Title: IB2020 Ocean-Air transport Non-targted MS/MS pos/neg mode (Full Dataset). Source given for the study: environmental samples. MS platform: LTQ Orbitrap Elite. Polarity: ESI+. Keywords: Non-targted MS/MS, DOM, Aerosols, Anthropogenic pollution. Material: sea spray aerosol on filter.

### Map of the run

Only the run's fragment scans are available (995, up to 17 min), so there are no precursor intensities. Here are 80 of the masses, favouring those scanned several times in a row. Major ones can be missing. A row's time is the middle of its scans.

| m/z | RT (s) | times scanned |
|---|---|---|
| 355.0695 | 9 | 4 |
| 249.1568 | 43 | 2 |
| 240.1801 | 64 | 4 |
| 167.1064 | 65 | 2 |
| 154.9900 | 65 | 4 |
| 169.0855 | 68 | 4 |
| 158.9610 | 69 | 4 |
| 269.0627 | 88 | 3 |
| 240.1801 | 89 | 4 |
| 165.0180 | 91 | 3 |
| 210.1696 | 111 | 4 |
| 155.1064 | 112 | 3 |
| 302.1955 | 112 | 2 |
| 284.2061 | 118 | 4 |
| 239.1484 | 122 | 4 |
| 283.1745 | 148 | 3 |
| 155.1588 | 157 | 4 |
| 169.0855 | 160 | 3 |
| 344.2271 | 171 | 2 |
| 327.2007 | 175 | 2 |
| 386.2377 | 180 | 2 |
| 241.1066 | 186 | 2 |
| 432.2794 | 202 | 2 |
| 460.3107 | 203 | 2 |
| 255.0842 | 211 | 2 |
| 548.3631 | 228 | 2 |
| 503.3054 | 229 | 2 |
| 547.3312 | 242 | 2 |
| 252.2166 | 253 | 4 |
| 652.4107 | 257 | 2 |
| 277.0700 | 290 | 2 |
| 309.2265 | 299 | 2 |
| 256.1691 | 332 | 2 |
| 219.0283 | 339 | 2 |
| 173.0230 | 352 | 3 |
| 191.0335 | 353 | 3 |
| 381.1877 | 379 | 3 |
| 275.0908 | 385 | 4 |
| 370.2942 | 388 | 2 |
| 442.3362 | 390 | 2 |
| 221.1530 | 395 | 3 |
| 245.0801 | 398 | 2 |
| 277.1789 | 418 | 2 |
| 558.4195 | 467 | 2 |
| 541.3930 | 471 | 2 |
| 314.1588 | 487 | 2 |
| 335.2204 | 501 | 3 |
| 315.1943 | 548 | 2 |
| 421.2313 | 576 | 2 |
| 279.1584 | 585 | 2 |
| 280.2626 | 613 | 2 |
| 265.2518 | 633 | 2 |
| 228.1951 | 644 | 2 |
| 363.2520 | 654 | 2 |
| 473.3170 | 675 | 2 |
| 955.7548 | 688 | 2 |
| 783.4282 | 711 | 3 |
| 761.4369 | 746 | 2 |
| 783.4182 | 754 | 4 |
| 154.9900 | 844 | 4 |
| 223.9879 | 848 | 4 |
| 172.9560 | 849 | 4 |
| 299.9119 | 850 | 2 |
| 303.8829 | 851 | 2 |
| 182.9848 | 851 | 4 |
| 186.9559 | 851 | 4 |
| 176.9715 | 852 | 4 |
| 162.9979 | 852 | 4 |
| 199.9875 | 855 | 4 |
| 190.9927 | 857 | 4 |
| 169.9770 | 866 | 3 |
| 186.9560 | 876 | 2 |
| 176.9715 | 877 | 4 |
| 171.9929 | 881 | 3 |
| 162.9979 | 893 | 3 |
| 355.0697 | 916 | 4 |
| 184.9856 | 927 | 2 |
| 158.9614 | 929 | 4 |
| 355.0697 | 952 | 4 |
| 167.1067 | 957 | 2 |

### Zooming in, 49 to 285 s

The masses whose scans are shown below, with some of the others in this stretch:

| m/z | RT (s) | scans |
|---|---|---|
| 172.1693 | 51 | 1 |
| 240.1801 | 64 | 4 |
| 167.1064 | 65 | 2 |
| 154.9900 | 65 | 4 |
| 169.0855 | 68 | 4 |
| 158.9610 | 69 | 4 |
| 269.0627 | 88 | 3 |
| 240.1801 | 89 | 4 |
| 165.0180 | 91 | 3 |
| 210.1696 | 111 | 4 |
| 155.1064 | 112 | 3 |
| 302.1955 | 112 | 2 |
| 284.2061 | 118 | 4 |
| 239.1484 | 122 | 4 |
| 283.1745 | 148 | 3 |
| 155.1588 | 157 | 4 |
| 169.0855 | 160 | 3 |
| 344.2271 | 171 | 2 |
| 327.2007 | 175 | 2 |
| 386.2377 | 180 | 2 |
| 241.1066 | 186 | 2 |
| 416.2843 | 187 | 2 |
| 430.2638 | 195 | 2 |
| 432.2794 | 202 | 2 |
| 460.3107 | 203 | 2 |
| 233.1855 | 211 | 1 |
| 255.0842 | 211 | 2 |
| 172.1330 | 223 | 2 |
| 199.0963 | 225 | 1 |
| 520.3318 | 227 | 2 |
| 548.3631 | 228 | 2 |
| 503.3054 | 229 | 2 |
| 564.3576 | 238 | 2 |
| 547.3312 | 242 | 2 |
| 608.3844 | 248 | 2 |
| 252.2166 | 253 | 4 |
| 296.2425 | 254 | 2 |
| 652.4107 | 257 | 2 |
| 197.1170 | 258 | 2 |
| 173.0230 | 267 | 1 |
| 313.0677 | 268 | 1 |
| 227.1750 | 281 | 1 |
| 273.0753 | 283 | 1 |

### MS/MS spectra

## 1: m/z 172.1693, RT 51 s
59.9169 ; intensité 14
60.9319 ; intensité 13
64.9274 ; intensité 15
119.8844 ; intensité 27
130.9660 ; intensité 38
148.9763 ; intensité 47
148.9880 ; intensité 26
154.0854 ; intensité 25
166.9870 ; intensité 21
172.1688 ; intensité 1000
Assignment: Best ion formula, uncertain: C10H22NO+.

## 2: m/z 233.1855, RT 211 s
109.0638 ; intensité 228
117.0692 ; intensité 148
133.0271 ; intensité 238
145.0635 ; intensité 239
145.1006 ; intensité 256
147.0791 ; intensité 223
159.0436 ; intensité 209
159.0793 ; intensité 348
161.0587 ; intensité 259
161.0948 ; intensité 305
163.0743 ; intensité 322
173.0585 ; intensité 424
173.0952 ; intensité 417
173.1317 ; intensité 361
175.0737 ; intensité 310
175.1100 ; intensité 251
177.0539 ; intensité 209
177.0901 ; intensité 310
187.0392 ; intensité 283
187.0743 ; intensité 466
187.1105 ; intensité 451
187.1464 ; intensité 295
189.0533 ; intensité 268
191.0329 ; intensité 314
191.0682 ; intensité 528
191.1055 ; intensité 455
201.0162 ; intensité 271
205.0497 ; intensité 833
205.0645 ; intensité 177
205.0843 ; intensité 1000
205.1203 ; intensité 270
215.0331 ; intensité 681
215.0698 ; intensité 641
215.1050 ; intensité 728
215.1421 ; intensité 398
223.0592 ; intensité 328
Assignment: No confident match or formula.

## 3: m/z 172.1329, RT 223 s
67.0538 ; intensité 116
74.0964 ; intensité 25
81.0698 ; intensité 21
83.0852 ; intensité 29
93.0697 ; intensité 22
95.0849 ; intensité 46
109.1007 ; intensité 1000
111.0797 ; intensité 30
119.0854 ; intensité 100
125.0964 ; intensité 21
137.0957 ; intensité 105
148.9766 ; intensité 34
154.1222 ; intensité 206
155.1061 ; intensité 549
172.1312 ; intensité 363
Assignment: The ion is C9H18NO2+. (p = 1.00)

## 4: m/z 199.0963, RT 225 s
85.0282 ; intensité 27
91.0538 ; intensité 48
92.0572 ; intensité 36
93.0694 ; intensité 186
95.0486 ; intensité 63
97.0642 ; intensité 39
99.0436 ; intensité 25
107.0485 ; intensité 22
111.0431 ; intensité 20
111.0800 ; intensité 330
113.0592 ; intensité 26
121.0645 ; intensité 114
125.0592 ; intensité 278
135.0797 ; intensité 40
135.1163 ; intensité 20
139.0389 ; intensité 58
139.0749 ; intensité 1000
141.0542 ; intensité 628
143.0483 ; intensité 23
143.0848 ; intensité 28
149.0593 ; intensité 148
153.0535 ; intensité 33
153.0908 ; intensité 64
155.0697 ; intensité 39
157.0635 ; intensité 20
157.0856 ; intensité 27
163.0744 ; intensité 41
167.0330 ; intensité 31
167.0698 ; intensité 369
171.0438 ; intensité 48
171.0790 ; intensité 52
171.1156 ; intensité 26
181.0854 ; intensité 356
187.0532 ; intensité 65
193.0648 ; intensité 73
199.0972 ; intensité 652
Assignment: Fragments: 181.0854 C10H13O3+, 167.0698 C9H11O3+, 141.0542 C7H9O3+, 139.0749 C8H11O2+, 125.0592 C7H9O2+, 111.0800 C7H11O+. Ion C10H15O4+, likely [M+H]+ of C10H14O4; structure open. (p = 0.92)

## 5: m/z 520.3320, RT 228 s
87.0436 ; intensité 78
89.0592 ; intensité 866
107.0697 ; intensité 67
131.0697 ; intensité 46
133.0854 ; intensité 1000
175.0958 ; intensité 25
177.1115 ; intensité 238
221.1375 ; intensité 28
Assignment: Assigned ions: 177.1115 C8H17O4+, 133.0854 C6H13O3+, 89.0592 C4H9O2+, 87.0436 C4H7O2+. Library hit: undecaethylene glycol; C22H46O12; [M+NH4]+; OCCOCCOCCOCCOCCOCCOCCOCCOCCOCCOCCO. No standard was run, so an isomer is possible.

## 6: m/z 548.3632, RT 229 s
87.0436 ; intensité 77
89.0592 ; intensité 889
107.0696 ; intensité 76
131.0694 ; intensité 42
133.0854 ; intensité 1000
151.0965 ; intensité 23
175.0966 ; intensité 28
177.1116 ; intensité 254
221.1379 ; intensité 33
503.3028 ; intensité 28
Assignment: Assigned product ions: 177.1116 C8H17O4+, 133.0854 C6H13O3+, 89.0592 C4H9O2+. Ion C24H54NO12+, likely [M+NH4]+ of C24H50O12; structure open. (p = 0.95).
Possible structures for C24H50O12 [M+NH4]+ (probability): CCOCCOCCOCCOCCOCCOCCOCCOCCOCCOCCOCCO (in silico): 0.13; something else: 0.87

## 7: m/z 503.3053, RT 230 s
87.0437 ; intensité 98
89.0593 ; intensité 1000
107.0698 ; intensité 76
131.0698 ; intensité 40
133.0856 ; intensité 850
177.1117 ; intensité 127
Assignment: Elutes with scan 5, and the two masses fit one molecule, C22H46O12, as [M+NH4]+ there and [M+H]+ here. Assigned product ions: 177.1117 C8H17O4+, 133.0856 C6H13O3+, 89.0593 C4H9O2+. undecaethylene glycol, C22H46O12, [M+H]+, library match (level 2). SMILES OCCOCCOCCOCCOCCOCCOCCOCCOCCOCCOCCO

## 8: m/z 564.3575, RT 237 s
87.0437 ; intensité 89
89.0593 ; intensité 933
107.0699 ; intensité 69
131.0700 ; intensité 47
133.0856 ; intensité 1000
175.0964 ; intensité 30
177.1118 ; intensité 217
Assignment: Assigned ions: 177.1118 C8H17O4+, 175.0964 C8H15O4+, 133.0856 C6H13O3+, 131.0700 C6H11O3+, 89.0593 C4H9O2+, 87.0437 C4H7O2+. Tentative: dodecaethylene glycol (C24H50O13, [M+NH4]+), OCCOCCOCCOCCOCCOCCOCCOCCOCCOCCOCCOCCO, or a close isomer.

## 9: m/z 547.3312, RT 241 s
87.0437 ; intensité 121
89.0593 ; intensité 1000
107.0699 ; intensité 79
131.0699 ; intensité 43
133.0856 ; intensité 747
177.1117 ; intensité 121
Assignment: Appears at about the same time as scan 8, and the two masses fit one molecule, C24H50O13, as [M+NH4]+ there and [M+H]+ here. Assigned product ions: 177.1117 C8H17O4+, 133.0856 C6H13O3+, 89.0593 C4H9O2+. Likely dodecaethylene glycol, OCCOCCOCCOCCOCCOCCOCCOCCOCCOCCOCCOCCO (C24H50O13, [M+H]+). (p = 0.84).
Possible structures for C24H50O13 [M+H]+ (probability): dodecaethylene glycol, OCCOCCOCCOCCOCCOCCOCCOCCOCCOCCOCCOCCO: 0.84; something else: 0.16

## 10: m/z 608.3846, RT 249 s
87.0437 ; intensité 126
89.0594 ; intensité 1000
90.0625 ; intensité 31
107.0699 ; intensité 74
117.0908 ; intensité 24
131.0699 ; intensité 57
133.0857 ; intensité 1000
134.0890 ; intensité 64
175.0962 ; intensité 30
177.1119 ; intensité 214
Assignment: Fragment formulas: 133.0857 C6H13O3+, 89.0594 C4H9O2+. Formula C26H54O14, ion [M+NH4]+. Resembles HO-PEG13-OH (OCCOCCOCCOCCOCCOCCOCCOCCOCCOCCOCCOCCOCCO) but not peak for peak; possibly an isomer.

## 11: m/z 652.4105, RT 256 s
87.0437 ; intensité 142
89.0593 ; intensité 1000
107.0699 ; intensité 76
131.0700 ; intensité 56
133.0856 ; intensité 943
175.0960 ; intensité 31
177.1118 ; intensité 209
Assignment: Peaks explained: 177.1118 C8H17O4+, 175.0960 C8H15O4+, 133.0856 C6H13O3+, 131.0700 C6H11O3+, 89.0593 C4H9O2+, 87.0437 C4H7O2+. Level 3: C28H58O15 | [M+NH4]+ | HO-PEG14-OH or isomer | C(COCCOCCOCCOCCOCCOCCOCCOCCOCCO)OCCOCCOCCOCCO

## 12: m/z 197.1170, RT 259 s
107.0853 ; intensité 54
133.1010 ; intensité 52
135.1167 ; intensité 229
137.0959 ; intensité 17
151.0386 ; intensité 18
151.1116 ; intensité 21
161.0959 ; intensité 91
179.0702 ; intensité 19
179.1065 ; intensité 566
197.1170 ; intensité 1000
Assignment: The precursor loses H2O (water) to 179.1065. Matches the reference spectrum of Loliolide. Formula C11H16O3, ion [M+H]+, structure CC1(C)CC(O)CC2(C)OC(=O)C=C12.

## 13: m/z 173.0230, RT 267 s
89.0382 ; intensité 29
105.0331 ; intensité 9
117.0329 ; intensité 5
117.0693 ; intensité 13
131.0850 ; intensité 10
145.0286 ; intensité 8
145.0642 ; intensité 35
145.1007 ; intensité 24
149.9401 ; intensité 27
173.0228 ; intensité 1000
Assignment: Neutral losses: CO to 145.0286. Assigned ions: 145.0286 C9H5O2+, 117.0329 C8H5O+, 89.0382 C7H5+. Best ion formula, uncertain: C10H5O3+.

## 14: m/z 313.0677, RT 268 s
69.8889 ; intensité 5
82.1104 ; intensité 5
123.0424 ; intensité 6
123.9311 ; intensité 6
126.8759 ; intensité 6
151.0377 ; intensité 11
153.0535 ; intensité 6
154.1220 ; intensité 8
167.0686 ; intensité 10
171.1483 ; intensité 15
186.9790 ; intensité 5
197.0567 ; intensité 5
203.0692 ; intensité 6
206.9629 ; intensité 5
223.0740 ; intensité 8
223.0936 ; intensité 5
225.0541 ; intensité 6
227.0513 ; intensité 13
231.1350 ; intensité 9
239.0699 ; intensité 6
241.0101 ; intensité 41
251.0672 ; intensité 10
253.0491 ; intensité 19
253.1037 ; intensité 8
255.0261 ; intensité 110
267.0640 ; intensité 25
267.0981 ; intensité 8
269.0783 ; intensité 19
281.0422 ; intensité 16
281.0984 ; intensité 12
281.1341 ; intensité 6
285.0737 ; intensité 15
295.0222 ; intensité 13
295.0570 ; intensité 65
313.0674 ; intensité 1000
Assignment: Neutral losses: H2O to 295.0570, CO to 285.0737, CH4O to 281.0422, CO2 to 269.0783. Assigned product ions: 295.0570 C15H12NaO5+, 255.0261 C12H8NaO5+, 241.0101 C11H6NaO5+. Best ion formula, uncertain: C15H14NaO6+. (p = 0.61)

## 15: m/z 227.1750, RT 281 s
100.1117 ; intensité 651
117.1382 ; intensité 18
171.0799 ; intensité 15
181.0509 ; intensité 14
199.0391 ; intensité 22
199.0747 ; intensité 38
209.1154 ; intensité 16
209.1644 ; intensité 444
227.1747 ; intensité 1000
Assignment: Assigned product ions: 209.1644 C12H21N2O+, 100.1117 C6H14N+. The ion is C12H23N2O2+. (p = 1.00)

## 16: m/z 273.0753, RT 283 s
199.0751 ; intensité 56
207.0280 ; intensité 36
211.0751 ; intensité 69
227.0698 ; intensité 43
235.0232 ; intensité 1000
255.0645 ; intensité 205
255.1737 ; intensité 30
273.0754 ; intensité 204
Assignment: Neutral losses: H2O to 255.0645. Fragments: 255.0645 C15H11O4+, 211.0751 C14H11O2+, 199.0751 C13H11O2+. Ion C15H13O5+, likely [M+H]+ of C15H12O5; structure open. Some main peaks are unassigned, so the spectrum may be mixed.

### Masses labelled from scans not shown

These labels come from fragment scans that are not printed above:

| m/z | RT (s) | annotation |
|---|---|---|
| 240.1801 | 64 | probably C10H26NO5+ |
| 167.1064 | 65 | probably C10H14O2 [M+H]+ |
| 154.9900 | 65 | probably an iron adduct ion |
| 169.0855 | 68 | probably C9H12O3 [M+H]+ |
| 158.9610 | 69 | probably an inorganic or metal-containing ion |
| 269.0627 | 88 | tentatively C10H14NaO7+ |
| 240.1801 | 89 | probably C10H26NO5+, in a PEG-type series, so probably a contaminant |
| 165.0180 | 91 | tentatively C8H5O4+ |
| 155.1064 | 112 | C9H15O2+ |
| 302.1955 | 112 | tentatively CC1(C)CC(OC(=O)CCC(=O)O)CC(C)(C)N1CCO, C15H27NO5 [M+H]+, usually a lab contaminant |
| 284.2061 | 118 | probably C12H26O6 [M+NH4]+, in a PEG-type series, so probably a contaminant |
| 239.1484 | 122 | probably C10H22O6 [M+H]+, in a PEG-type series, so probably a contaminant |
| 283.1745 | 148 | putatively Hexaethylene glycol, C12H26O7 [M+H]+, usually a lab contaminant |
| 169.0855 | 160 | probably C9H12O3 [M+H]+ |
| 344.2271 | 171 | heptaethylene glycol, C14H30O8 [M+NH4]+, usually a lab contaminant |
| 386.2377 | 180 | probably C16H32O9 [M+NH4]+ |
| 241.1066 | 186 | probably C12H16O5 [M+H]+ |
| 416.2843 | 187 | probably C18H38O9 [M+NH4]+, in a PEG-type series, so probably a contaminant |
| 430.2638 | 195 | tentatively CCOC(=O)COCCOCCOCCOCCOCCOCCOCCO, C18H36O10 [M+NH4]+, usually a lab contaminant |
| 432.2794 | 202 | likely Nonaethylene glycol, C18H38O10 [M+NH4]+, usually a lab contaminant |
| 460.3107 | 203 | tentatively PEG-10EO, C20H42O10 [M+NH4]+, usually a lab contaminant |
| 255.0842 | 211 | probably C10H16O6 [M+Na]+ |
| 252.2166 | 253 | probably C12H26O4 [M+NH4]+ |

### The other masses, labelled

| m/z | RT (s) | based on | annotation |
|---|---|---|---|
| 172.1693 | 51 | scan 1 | tentatively C10H22NO+ |
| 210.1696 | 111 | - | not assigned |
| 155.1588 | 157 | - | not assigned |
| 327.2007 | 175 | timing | probably [M+H]+ of the molecule that gives 344.2271 (heptaethylene glycol), usually a lab contaminant |
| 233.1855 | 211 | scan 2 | not assigned |
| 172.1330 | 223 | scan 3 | C9H18NO2+ |
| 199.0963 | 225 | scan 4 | probably C10H14O4 [M+H]+ |
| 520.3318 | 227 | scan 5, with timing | probably [M+NH4]+ of the molecule that gives 503.3054 (putatively undecaethylene glycol), usually a lab contaminant |
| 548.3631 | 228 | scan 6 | probably C24H50O12 [M+NH4]+, in a PEG-type series, so probably a contaminant |
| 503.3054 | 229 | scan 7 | putatively undecaethylene glycol, C22H46O12 [M+H]+, usually a lab contaminant |
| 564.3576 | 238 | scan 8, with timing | probably [M+NH4]+ of the molecule that gives 547.3312 (likely dodecaethylene glycol), usually a lab contaminant |
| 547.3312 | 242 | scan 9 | likely dodecaethylene glycol, C24H50O13 [M+H]+, usually a lab contaminant |
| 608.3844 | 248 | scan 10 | tentatively HO-PEG13-OH or an isomer, C26H54O14 [M+NH4]+, usually a lab contaminant |
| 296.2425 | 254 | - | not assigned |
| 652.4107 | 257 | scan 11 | tentatively HO-PEG14-OH or an isomer, C28H58O15 [M+NH4]+, usually a lab contaminant |
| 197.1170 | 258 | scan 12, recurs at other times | putatively Loliolide, C11H16O3 [M+H]+ (perhaps background, or a peak's tail) |
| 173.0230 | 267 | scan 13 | tentatively C10H5O3+ |
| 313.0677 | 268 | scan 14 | tentatively C15H14NaO6+ |
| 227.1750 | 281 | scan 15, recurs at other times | C12H23N2O2+ (perhaps background, or a peak's tail) |
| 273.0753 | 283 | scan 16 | probably C15H12O5 [M+H]+ (the spectrum may be mixed) |

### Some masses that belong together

- At 171 s, 2 masses probably come from one molecule, heptaethylene glycol (C14H30O8), usually a lab contaminant: 344.2271 [M+NH4]+ and 327.2007 [M+H]+.
- At 229 s, 2 masses probably come from one molecule, putatively undecaethylene glycol (C22H46O12), usually a lab contaminant: 503.3054 [M+H]+ and 520.3318 [M+NH4]+.
- At 242 s, 2 masses probably come from one molecule, likely dodecaethylene glycol (C24H50O13), usually a lab contaminant: 547.3312 [M+H]+ and 564.3576 [M+NH4]+.